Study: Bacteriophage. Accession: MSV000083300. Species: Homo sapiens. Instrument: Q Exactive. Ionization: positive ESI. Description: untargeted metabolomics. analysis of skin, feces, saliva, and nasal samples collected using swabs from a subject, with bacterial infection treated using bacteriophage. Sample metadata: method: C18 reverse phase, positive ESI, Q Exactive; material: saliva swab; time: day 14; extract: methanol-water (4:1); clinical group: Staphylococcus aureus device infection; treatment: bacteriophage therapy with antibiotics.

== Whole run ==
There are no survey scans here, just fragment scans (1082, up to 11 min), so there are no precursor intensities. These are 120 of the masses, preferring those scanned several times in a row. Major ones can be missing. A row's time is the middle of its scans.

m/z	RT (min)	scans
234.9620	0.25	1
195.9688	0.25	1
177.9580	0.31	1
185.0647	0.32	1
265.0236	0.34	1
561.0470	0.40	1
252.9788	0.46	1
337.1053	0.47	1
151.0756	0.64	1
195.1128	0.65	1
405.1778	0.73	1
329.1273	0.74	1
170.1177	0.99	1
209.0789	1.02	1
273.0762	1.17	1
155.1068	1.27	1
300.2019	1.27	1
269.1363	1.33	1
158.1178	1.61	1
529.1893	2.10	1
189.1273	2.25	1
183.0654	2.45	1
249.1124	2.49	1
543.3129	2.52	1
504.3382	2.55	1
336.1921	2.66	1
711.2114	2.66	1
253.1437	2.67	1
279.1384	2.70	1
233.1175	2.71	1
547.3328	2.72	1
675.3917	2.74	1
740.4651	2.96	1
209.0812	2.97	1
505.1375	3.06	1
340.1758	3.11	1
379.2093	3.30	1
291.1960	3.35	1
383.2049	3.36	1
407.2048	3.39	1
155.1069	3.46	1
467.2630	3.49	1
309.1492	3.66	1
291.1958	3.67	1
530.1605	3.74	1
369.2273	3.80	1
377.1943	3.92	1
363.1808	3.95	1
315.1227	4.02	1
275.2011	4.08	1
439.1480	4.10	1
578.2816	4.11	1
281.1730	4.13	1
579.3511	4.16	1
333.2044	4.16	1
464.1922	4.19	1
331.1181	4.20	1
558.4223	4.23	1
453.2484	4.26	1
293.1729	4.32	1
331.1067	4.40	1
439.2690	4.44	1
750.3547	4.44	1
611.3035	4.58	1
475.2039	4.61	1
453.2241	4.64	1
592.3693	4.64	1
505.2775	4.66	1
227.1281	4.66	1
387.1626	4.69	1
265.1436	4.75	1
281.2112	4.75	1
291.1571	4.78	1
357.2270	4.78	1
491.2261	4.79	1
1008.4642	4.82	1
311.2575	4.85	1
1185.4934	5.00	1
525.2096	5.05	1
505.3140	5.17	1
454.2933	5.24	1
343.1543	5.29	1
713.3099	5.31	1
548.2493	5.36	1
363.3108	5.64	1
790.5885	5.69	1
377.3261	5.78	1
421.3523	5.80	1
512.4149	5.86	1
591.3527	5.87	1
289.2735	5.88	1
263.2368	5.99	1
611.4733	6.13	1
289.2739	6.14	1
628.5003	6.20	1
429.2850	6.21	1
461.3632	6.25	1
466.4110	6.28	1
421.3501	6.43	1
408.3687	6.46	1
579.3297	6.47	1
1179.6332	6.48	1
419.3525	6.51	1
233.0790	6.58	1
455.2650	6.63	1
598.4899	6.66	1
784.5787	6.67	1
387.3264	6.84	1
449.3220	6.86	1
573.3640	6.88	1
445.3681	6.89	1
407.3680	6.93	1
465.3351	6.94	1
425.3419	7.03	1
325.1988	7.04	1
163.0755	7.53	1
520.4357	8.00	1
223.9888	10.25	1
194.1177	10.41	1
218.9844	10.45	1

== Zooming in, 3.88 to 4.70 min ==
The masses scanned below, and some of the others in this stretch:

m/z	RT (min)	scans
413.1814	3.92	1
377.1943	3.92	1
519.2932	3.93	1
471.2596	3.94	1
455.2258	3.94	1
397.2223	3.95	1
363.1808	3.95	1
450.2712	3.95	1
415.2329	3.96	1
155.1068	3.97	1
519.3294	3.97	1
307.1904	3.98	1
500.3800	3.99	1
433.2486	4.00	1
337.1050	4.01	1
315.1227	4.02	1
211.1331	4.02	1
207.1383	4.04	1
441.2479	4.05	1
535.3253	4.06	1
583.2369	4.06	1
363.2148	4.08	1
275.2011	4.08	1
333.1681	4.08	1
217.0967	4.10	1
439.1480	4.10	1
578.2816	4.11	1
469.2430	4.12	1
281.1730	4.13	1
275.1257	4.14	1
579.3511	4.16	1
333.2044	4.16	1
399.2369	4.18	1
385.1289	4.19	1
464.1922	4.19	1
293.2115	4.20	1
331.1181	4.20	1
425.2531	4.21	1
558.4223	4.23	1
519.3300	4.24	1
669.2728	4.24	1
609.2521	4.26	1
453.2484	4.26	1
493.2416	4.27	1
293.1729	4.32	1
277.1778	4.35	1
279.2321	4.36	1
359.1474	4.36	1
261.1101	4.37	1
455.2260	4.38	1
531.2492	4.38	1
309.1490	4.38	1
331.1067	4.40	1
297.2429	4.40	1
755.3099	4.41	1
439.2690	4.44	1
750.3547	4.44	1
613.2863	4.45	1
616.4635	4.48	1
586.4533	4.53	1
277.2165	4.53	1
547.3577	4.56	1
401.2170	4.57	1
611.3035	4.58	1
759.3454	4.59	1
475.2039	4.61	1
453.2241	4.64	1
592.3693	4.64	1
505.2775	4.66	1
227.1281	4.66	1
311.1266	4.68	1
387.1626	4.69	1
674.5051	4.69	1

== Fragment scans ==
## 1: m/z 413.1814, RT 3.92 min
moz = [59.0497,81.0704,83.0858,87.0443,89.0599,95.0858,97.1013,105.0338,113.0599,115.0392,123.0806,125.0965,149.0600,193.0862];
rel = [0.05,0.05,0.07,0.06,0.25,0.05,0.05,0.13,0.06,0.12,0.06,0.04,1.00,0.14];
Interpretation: Likely formula C20H28O9 ([M+H]+, ion C20H29O9+). Likely class: Benzene and substituted derivatives.
Peak assignments: m/z 59.0497 C3H7O+ | m/z 81.0704 C6H9+ | m/z 83.0858 C6H11+ | m/z 87.0443 C4H7O2+ | m/z 89.0599 C4H9O2+ | m/z 95.0858 C7H11+ | m/z 97.1013 C7H13+ | m/z 105.0338 C7H5O+ | m/z 113.0599 C6H9O2+ | m/z 115.0392 C5H7O3+ | m/z 123.0806 C8H11O+ | m/z 149.0600 C9H9O2+ | m/z 193.0862 C11H13O3+

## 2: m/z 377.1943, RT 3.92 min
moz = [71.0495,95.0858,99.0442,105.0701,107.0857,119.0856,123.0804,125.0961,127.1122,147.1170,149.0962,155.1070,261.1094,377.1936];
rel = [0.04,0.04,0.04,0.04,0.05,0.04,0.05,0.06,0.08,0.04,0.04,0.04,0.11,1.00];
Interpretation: [M+Na]+ of C19H30O6; best candidate, uncertain: CC(=O)OC1C(O)C(C)(O)C(C=CC(=O)O)C2(C)CCCC(C)(C)C12. This scan alone may not settle the call.
Peak assignments: m/z 71.0495 C4H7O+ | m/z 95.0858 C7H11+ | m/z 99.0442 C5H7O2+ | m/z 105.0701 C8H9+ | m/z 107.0857 C8H11+ | m/z 119.0856 C9H11+ | m/z 123.0804 C8H11O+ | m/z 125.0961 C8H13O+ | m/z 127.1122 C8H15O+ | m/z 147.1170 C11H15+ | m/z 149.0962 C10H13O+ | m/z 155.1070 C9H15O2+ | m/z 261.1094 C13H18NaO4+ | m/z 377.1936 C19H30NaO6+ precursor
Chance of each structure for C19H30O6 [M+Na]+: CC(=O)OC1C(O)C(C)(O)C(C=CC(=O)O)C2(C)CCCC(C)(C)C12, p=0.52 | something else, p=0.48

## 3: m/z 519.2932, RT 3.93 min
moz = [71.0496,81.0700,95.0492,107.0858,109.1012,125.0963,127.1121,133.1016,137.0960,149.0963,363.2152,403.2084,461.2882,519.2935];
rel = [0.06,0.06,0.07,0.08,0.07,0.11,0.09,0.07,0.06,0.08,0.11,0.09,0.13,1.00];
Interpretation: Tentative composition C27H44NaO8+.
Peak assignments: m/z 71.0496 C4H7O+ | m/z 81.0700 C6H9+ | m/z 95.0492 C6H7O+ | m/z 107.0858 C8H11+ | m/z 109.1012 C8H13+ | m/z 125.0963 C8H13O+ | m/z 127.1121 C8H15O+ | m/z 133.1016 C10H13+ | m/z 137.0960 C9H13O+ | m/z 149.0963 C10H13O+ | m/z 363.2152 C19H32NaO5+ | m/z 403.2084 C21H32NaO6+ | m/z 461.2882 C25H42NaO6+ | m/z 519.2935 C27H44NaO8+ precursor

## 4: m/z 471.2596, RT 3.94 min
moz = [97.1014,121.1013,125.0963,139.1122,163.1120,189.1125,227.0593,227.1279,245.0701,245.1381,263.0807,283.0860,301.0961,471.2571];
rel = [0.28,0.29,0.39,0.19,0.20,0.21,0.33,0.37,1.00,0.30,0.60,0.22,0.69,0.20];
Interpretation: Likely formula C24H38O9 ([M+H]+, ion C24H39O9+).
Peak assignments: m/z 97.1014 C7H13+ | m/z 121.1013 C9H13+ | m/z 125.0963 C8H13O+ | m/z 139.1122 C9H15O+ | m/z 163.1120 C11H15O+ | m/z 189.1125 C9H17O4+ | m/z 227.1279 C12H19O4+ | m/z 245.1381 C12H21O5+ | m/z 471.2571 C24H39O9+ precursor

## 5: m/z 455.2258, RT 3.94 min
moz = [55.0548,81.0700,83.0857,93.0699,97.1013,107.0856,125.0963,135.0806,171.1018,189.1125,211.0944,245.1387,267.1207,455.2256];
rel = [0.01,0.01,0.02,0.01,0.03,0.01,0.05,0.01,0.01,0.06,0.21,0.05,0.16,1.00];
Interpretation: Tentative composition C21H36NaO9+.
Peak assignments: m/z 55.0548 C4H7+ | m/z 81.0700 C6H9+ | m/z 83.0857 C6H11+ | m/z 97.1013 C7H13+ | m/z 107.0856 C8H11+ | m/z 125.0963 C8H13O+ | m/z 135.0806 C9H11O+ | m/z 171.1018 C9H15O3+ | m/z 189.1125 C9H17O4+ | m/z 211.0944 C9H16NaO4+ | m/z 245.1387 C12H21O5+ | m/z 267.1207 C12H20NaO5+ | m/z 455.2256 C21H36NaO9+ precursor

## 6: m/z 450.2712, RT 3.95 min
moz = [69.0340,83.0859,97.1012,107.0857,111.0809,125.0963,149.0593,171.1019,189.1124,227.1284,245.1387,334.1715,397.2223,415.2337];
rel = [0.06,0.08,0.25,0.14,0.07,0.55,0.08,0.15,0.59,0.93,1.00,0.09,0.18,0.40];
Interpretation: Tentative composition C21H40NO9+.
Peak assignments: m/z 69.0340 C4H5O+ | m/z 83.0859 C6H11+ | m/z 97.1012 C7H13+ | m/z 107.0857 C8H11+ | m/z 111.0809 C7H11O+ | m/z 125.0963 C8H13O+ | m/z 149.0593 C9H9O2+ | m/z 171.1019 C9H15O3+ | m/z 189.1124 C9H17O4+ | m/z 227.1284 C12H19O4+ | m/z 245.1387 C12H21O5+ | m/z 397.2223 C21H33O7+ | m/z 415.2337 C21H35O8+

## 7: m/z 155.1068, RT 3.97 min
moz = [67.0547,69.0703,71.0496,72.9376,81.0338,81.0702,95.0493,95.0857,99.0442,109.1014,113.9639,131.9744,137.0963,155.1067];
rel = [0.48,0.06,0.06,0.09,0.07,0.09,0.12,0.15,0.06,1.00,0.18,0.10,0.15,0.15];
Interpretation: Composition C9H15O2+; not identified further.
Peak assignments: m/z 67.0547 C5H7+ | m/z 69.0703 C5H9+ | m/z 71.0496 C4H7O+ | m/z 81.0338 C5H5O+ | m/z 81.0702 C6H9+ | m/z 95.0493 C6H7O+ | m/z 95.0857 C7H11+ | m/z 99.0442 C5H7O2+ | m/z 109.1014 C8H13+ | m/z 137.0963 C9H13O+ | m/z 155.1067 C9H15O2+ precursor

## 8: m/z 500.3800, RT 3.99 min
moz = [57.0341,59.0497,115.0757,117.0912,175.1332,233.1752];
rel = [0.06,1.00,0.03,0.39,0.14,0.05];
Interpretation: Likely PPG (8), CC(O)COC(C)COC(C)COC(C)COC(C)COC(C)COC(C)COC(C)CO (C24H50O9, [M+NH4]+). Likely class: Organooxygen compounds.
Peak assignments: m/z 57.0341 C3H5O+ | m/z 59.0497 C3H7O+ | m/z 117.0912 C6H13O2+ | m/z 175.1332 C9H19O3+ | m/z 233.1752 C12H25O4+
Chance of each structure for C24H50O9 [M+NH4]+: PPG (8), CC(O)COC(C)COC(C)COC(C)COC(C)COC(C)COC(C)COC(C)CO, p=0.72 | CC(O)COC(C)COC(C)COC(C)COCC(C)OCC(C)OCC(C)OCC(C)O, p=0.06 | something else, p=0.22

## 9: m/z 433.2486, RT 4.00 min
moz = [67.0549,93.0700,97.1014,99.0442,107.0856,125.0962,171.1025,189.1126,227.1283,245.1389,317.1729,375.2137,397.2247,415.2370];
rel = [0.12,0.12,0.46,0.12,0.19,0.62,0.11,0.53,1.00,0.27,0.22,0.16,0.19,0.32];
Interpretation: Reads as magnesium adduct ion (MgC18H39N3O5S+).

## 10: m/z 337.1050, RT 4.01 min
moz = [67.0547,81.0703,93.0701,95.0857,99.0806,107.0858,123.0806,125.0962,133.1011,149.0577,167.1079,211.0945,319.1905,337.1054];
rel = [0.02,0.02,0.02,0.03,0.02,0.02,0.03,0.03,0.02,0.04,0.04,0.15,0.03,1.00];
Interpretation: Tentative composition C18H18NaO5+.
Peak assignments: m/z 67.0547 C5H7+ | m/z 81.0703 C6H9+ | m/z 93.0701 C7H9+ | m/z 95.0857 C7H11+ | m/z 99.0806 C6H11O+ | m/z 107.0858 C8H11+ | m/z 123.0806 C8H11O+ | m/z 125.0962 C8H13O+ | m/z 133.1011 C10H13+ | m/z 149.0577 C7H10NaO2+ | m/z 167.1079 C10H15O2+ | m/z 337.1054 C18H18NaO5+ precursor

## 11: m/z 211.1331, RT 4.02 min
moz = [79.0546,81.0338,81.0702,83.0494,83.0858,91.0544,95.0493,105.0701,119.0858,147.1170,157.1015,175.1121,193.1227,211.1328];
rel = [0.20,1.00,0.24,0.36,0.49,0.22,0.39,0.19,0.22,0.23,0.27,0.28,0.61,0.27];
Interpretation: Composition C12H19O3+; not identified further.
Peak assignments: m/z 79.0546 C6H7+ | m/z 81.0338 C5H5O+ | m/z 81.0702 C6H9+ | m/z 83.0494 C5H7O+ | m/z 83.0858 C6H11+ | m/z 91.0544 C7H7+ | m/z 95.0493 C6H7O+ | m/z 105.0701 C8H9+ | m/z 119.0858 C9H11+ | m/z 147.1170 C11H15+ | m/z 157.1015 C12H13+ | m/z 175.1121 C12H15O+ | m/z 193.1227 C12H17O2+ | m/z 211.1328 C12H19O3+ precursor

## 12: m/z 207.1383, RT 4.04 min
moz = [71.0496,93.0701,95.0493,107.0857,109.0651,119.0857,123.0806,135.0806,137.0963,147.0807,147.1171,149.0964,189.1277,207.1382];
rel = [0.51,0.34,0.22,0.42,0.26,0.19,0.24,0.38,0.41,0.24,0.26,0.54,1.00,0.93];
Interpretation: Composition C13H19O2+; not identified further.
Peak assignments: m/z 71.0496 C4H7O+ | m/z 93.0701 C7H9+ | m/z 95.0493 C6H7O+ | m/z 107.0857 C8H11+ | m/z 109.0651 C7H9O+ | m/z 119.0857 C9H11+ | m/z 123.0806 C8H11O+ | m/z 135.0806 C9H11O+ | m/z 137.0963 C9H13O+ | m/z 147.0807 C10H11O+ | m/z 147.1171 C11H15+ | m/z 149.0964 C10H13O+ | m/z 189.1277 C13H17O+ | m/z 207.1382 C13H19O2+ precursor

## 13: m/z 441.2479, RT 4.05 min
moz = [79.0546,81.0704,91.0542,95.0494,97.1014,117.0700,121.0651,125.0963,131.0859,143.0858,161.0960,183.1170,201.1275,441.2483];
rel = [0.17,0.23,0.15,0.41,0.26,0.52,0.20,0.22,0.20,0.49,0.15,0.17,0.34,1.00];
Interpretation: Tentative composition C21H38NaO8+. This ion alone may not settle the call.
Peak assignments: m/z 79.0546 C6H7+ | m/z 81.0704 C6H9+ | m/z 91.0542 C7H7+ | m/z 95.0494 C6H7O+ | m/z 97.1014 C7H13+ | m/z 117.0700 C9H9+ | m/z 121.0651 C8H9O+ | m/z 125.0963 C8H13O+ | m/z 131.0859 C10H11+ | m/z 143.0858 C11H11+ | m/z 161.0960 C11H13O+ | m/z 183.1170 C14H15+ | m/z 201.1275 C14H17O+ | m/z 441.2483 C21H38NaO8+ precursor

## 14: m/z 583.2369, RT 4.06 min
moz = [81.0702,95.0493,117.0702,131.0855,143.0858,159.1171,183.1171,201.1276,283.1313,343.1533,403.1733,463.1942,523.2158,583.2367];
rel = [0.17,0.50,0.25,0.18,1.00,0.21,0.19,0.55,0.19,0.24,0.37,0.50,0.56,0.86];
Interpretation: Tentative composition C26H40NaO13+.
Peak assignments: m/z 81.0702 C6H9+ | m/z 95.0493 C6H7O+ | m/z 117.0702 C9H9+ | m/z 131.0855 C10H11+ | m/z 143.0858 C11H11+ | m/z 159.1171 C12H15+ | m/z 183.1171 C14H15+ | m/z 201.1276 C14H17O+ | m/z 283.1313 C16H20NaO3+ | m/z 343.1533 C18H24NaO5+ | m/z 403.1733 C20H28NaO7+ | m/z 463.1942 C22H32NaO9+ | m/z 523.2158 C24H36NaO11+ | m/z 583.2367 C26H40NaO13+ precursor

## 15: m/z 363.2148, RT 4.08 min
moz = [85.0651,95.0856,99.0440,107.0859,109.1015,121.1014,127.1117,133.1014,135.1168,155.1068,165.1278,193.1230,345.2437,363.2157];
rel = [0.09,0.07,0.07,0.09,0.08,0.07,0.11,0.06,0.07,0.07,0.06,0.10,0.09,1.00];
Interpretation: Tentative composition C19H32NaO5+. This ion alone may not settle the call.
Peak assignments: m/z 85.0651 C5H9O+ | m/z 95.0856 C7H11+ | m/z 99.0440 C5H7O2+ | m/z 107.0859 C8H11+ | m/z 109.1015 C8H13+ | m/z 121.1014 C9H13+ | m/z 127.1117 C8H15O+ | m/z 133.1014 C10H13+ | m/z 135.1168 C10H15+ | m/z 155.1068 C9H15O2+ | m/z 165.1278 C11H17O+ | m/z 193.1230 C12H17O2+ | m/z 363.2157 C19H32NaO5+ precursor

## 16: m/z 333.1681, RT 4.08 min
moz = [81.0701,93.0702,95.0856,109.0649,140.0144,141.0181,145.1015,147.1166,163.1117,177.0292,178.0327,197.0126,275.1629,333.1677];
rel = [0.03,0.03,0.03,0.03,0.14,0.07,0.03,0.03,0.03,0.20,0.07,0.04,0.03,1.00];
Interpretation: Tentative composition C17H26NaO5+. This scan alone may not settle the call.

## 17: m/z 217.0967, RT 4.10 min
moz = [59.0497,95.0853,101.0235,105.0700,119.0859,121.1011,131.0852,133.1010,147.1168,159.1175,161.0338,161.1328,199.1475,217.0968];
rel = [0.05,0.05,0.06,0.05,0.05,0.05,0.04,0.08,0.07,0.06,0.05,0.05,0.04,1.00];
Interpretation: Precursor loses C4H8 to 161.0338. Fragments with one fitting formula: 133.1010 C10H13+, 131.0852 C10H11+, 121.1011 C9H13+, 119.0859 C9H11+, 105.0700 C8H9+, 95.0853 C7H11+, 59.0497 C3H7O+. No confident formula. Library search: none.

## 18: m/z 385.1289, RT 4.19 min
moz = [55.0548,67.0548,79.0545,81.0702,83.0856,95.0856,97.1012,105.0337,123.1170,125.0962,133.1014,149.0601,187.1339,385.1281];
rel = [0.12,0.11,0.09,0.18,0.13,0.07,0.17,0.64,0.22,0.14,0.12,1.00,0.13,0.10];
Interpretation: Formula candidates: C21H21O7+ 0.87. Top candidate: [M+H]+ of C21H20O7. Assuming C21H21O7+: fragment formulas: 149.0601 C9H9O2+, 133.1014 C10H13+, 125.0962 C8H13O+, 123.1170 C9H15+, 105.0337 C7H5O+, 97.1012 C7H13+, 95.0856 C7H11+, 83.0856 C6H11+, 81.0702 C6H9+, 79.0545 C6H7+, 67.0548 C5H7+, 55.0548 C4H7+. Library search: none.

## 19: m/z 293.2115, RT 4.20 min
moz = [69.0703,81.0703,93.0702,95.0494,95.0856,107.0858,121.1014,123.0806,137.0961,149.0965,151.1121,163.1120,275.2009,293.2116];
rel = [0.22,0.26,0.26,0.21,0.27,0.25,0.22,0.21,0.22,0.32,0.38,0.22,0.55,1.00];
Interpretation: Composition C18H29O3+; not identified further.
Peak assignments: m/z 69.0703 C5H9+ | m/z 81.0703 C6H9+ | m/z 93.0702 C7H9+ | m/z 95.0494 C6H7O+ | m/z 95.0856 C7H11+ | m/z 107.0858 C8H11+ | m/z 121.1014 C9H13+ | m/z 123.0806 C8H11O+ | m/z 137.0961 C9H13O+ | m/z 149.0965 C10H13O+ | m/z 151.1121 C10H15O+ | m/z 163.1120 C11H15O+ | m/z 275.2009 C18H27O2+ | m/z 293.2116 C18H29O3+ precursor

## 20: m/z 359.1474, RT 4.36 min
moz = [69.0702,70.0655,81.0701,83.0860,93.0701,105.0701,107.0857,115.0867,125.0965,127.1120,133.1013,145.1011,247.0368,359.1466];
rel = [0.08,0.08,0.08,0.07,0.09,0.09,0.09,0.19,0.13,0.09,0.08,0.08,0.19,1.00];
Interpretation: Fragments with one fitting formula: 145.1011 C11H13+, 133.1013 C10H13+, 127.1120 C8H15O+, 125.0965 C8H13O+, 115.0867 C5H11N2O+, 107.0857 C8H11+, 105.0701 C8H9+, 93.0701 C7H9+, 83.0860 C6H11+, 81.0701 C6H9+, 70.0655 C4H8N+, 69.0702 C5H9+. Commonly read as 70.0655 (proline immonium), though other structures fit. No confident formula. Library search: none.

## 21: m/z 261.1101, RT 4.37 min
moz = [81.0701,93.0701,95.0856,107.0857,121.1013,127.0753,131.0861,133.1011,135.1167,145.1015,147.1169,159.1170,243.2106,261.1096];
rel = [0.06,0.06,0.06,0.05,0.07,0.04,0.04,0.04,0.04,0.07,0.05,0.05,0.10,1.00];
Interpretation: Likely formula C13H18O4 ([M+Na]+, ion C13H18NaO4+).
Peak assignments: m/z 81.0701 C6H9+ | m/z 93.0701 C7H9+ | m/z 95.0856 C7H11+ | m/z 107.0857 C8H11+ | m/z 121.1013 C9H13+ | m/z 127.0753 C7H11O2+ | m/z 131.0861 C10H11+ | m/z 133.1011 C10H13+ | m/z 135.1167 C10H15+ | m/z 145.1015 C11H13+ | m/z 147.1169 C11H15+ | m/z 159.1170 C12H15+ | m/z 261.1096 C13H18NaO4+ precursor

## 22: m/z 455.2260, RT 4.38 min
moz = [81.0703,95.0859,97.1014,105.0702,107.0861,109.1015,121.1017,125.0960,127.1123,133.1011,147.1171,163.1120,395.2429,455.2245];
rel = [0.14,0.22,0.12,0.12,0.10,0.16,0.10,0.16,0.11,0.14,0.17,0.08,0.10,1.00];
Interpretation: Tentative composition C21H36NaO9+. The call may need more than this one scan.
Peak assignments: m/z 81.0703 C6H9+ | m/z 95.0859 C7H11+ | m/z 97.1014 C7H13+ | m/z 105.0702 C8H9+ | m/z 107.0861 C8H11+ | m/z 109.1015 C8H13+ | m/z 121.1017 C9H13+ | m/z 125.0960 C8H13O+ | m/z 127.1123 C8H15O+ | m/z 133.1011 C10H13+ | m/z 147.1171 C11H15+ | m/z 163.1120 C11H15O+ | m/z 455.2245 C21H36NaO9+ precursor

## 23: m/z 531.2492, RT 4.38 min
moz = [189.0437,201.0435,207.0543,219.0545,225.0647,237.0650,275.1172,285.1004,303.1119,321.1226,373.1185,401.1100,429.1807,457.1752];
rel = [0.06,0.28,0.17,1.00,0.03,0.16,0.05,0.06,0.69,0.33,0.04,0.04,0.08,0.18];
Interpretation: Formula candidates: C23H39N4O8S+ 0.10. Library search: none.

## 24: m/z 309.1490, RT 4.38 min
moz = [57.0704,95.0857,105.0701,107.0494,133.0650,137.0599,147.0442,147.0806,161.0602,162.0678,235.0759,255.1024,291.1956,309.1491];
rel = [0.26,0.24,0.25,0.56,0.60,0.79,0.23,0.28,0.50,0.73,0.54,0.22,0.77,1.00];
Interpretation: Tentative composition C20H21O3+.
Peak assignments: m/z 57.0704 C4H9+ | m/z 95.0857 C7H11+ | m/z 105.0701 C8H9+ | m/z 107.0494 C7H7O+ | m/z 133.0650 C9H9O+ | m/z 137.0599 C8H9O2+ | m/z 147.0442 C9H7O2+ | m/z 147.0806 C10H11O+ | m/z 161.0602 C10H9O2+ | m/z 162.0678 C10H10O2+• | m/z 235.0759 C16H11O2+ | m/z 255.1024 C16H15O3+ | m/z 309.1491 C20H21O3+ precursor
Chance of each structure for C20H22O4 [M+H-H2O]+: Galeon, COc1cc2ccc1Oc1cc(ccc1O)CCC(=O)CCCC2, p=0.10 | something else, p=0.90

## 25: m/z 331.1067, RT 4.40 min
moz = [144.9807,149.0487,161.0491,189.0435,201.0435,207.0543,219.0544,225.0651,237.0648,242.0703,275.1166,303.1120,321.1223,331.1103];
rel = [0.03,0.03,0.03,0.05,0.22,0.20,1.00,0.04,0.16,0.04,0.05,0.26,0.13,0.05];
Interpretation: Likely metal adduct ion.

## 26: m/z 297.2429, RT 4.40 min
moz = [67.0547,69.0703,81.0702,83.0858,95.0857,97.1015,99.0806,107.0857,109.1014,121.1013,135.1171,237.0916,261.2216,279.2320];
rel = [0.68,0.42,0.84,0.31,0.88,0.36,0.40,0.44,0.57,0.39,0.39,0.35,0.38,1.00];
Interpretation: A weak lead: FA 18:1;O2, C18H34O4, [M+H-H2O]+.
Peak assignments: m/z 67.0547 C5H7+ | m/z 69.0703 C5H9+ | m/z 81.0702 C6H9+ | m/z 83.0858 C6H11+ | m/z 95.0857 C7H11+ | m/z 97.1015 C7H13+ | m/z 99.0806 C6H11O+ | m/z 107.0857 C8H11+ | m/z 109.1014 C8H13+ | m/z 121.1013 C9H13+ | m/z 135.1171 C10H15+ | m/z 261.2216 C18H29O+ | m/z 279.2320 C18H31O2+

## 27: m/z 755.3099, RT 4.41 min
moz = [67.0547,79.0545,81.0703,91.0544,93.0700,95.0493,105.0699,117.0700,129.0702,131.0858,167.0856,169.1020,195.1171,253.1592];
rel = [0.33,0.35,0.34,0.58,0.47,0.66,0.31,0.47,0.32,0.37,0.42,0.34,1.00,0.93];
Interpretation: Tentative composition C34H52NaO17+. This ion alone may not settle the call.
Peak assignments: m/z 67.0547 C5H7+ | m/z 79.0545 C6H7+ | m/z 81.0703 C6H9+ | m/z 91.0544 C7H7+ | m/z 93.0700 C7H9+ | m/z 95.0493 C6H7O+ | m/z 105.0699 C8H9+ | m/z 117.0700 C9H9+ | m/z 129.0702 C10H9+ | m/z 131.0858 C10H11+ | m/z 167.0856 C13H11+ | m/z 169.1020 C13H13+ | m/z 195.1171 C15H15+ | m/z 253.1592 C18H21O+

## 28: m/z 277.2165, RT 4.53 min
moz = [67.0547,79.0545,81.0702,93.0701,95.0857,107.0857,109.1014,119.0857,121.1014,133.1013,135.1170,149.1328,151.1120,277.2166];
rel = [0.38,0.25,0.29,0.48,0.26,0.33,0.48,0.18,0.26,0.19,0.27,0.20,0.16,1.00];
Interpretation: Composition C18H29O2+; not identified further. Likely class: Fatty Acyls.
Peak assignments: m/z 67.0547 C5H7+ | m/z 79.0545 C6H7+ | m/z 81.0702 C6H9+ | m/z 93.0701 C7H9+ | m/z 95.0857 C7H11+ | m/z 107.0857 C8H11+ | m/z 109.1014 C8H13+ | m/z 119.0857 C9H11+ | m/z 121.1014 C9H13+ | m/z 133.1013 C10H13+ | m/z 135.1170 C10H15+ | m/z 149.1328 C11H17+ | m/z 151.1120 C10H15O+ | m/z 277.2166 C18H29O2+ precursor

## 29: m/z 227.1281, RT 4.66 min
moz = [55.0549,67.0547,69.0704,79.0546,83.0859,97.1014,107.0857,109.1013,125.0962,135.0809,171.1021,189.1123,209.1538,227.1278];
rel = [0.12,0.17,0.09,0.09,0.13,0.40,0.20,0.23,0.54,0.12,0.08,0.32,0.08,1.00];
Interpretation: Composition C12H19O4+; not identified further.
Peak assignments: m/z 55.0549 C4H7+ | m/z 67.0547 C5H7+ | m/z 69.0704 C5H9+ | m/z 79.0546 C6H7+ | m/z 83.0859 C6H11+ | m/z 97.1014 C7H13+ | m/z 107.0857 C8H11+ | m/z 109.1013 C8H13+ | m/z 125.0962 C8H13O+ | m/z 135.0809 C9H11O+ | m/z 171.1021 C9H15O3+ | m/z 189.1123 C9H17O4+ | m/z 227.1278 C12H19O4+ precursor

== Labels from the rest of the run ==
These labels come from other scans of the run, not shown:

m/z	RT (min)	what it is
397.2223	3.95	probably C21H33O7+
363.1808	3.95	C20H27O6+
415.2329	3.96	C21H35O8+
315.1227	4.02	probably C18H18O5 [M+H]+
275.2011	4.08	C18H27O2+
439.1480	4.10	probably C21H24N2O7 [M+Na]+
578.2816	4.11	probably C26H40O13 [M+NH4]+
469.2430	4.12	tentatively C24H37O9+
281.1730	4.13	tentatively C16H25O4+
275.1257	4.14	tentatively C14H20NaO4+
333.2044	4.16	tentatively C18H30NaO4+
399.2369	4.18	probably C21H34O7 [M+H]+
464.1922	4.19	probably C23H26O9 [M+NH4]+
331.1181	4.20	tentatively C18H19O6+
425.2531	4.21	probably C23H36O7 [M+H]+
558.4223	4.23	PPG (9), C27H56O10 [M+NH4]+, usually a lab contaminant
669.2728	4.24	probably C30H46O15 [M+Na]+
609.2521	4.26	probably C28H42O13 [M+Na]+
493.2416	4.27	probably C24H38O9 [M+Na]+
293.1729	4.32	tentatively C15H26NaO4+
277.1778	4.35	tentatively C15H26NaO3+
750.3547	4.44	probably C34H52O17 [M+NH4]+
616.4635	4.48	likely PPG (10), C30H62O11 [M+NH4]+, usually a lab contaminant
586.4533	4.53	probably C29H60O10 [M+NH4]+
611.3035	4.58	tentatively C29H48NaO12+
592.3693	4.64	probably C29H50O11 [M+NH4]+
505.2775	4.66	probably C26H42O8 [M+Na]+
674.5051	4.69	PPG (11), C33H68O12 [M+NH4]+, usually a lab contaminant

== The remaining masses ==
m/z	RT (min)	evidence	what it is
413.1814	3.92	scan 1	probably C20H28O9 [M+H]+
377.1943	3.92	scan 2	tentatively CC(=O)OC1C(O)C(C)(O)C(C=CC(=O)O)C2(C)CCCC(C)(C)C12, C19H30O6 [M+Na]+
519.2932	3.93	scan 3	tentatively C27H44NaO8+
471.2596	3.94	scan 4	probably C24H38O9 [M+H]+
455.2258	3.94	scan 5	tentatively C21H36NaO9+
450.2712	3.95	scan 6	tentatively C21H40NO9+
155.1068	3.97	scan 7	C9H15O2+
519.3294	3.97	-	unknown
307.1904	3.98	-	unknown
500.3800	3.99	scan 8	likely PPG (8), C24H50O9 [M+NH4]+, usually a lab contaminant
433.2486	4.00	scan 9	probably a magnesium adduct ion
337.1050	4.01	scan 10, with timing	probably [M+Na]+ of the molecule that gives 315.1227 (C18H18O5)
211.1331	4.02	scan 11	C12H19O3+
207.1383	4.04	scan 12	C13H19O2+
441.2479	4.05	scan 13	tentatively C21H38NaO8+
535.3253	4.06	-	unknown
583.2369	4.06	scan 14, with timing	probably [M+Na]+ of the molecule that gives 578.2816 (C26H40O13)
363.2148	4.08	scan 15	tentatively C19H32NaO5+
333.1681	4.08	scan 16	tentatively C17H26NaO5+
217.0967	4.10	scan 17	unknown
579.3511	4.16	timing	probably [M+K]+ of the molecule that gives 558.4223 (PPG (9)), usually a lab contaminant
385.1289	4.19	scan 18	unknown
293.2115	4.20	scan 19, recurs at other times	C18H29O3+ (perhaps background, or a peak's tail)
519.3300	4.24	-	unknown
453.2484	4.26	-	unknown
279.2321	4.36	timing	probably [M+H-2H2O]+ of the molecule that gives 297.2429 (tentatively FA 18:1;O2)
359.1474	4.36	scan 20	unknown
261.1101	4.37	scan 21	probably C13H18O4 [M+Na]+
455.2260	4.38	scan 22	tentatively C21H36NaO9+
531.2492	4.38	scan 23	unknown
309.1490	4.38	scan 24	tentatively C20H21O3+
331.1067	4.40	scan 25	probably a metal adduct ion
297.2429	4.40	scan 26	tentatively FA 18:1;O2, C18H34O4 [M+H-H2O]+
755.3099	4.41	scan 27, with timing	probably [M+Na]+ of the molecule that gives 750.3547 (C34H52O17)
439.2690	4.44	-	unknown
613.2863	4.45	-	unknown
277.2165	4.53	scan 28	C18H29O2+
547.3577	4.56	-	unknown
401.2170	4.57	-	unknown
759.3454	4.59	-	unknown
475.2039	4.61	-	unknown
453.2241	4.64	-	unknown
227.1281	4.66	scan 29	C12H19O4+
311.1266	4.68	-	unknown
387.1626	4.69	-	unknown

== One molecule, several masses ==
- At 4.02 min, 2 masses probably come from one molecule, C18H18O5: 315.1227 [M+H]+ and 337.1050 [M+Na]+.
- At 4.11 min, 2 masses probably come from one molecule, C26H40O13: 578.2816 [M+NH4]+ and 583.2369 [M+Na]+.
- At 4.23 min, 2 masses probably come from one molecule, PPG (9) (C27H56O10), usually a lab contaminant: 558.4223 [M+NH4]+ and 579.3511 [M+K]+.
- At 4.40 min, 2 masses probably come from one molecule, tentatively FA 18:1;O2 (C18H34O4): 297.2429 [M+H-H2O]+ and 279.2321 [M+H-2H2O]+.
- At 4.44 min, 2 masses probably come from one molecule, C34H52O17: 750.3547 [M+NH4]+ and 755.3099 [M+Na]+.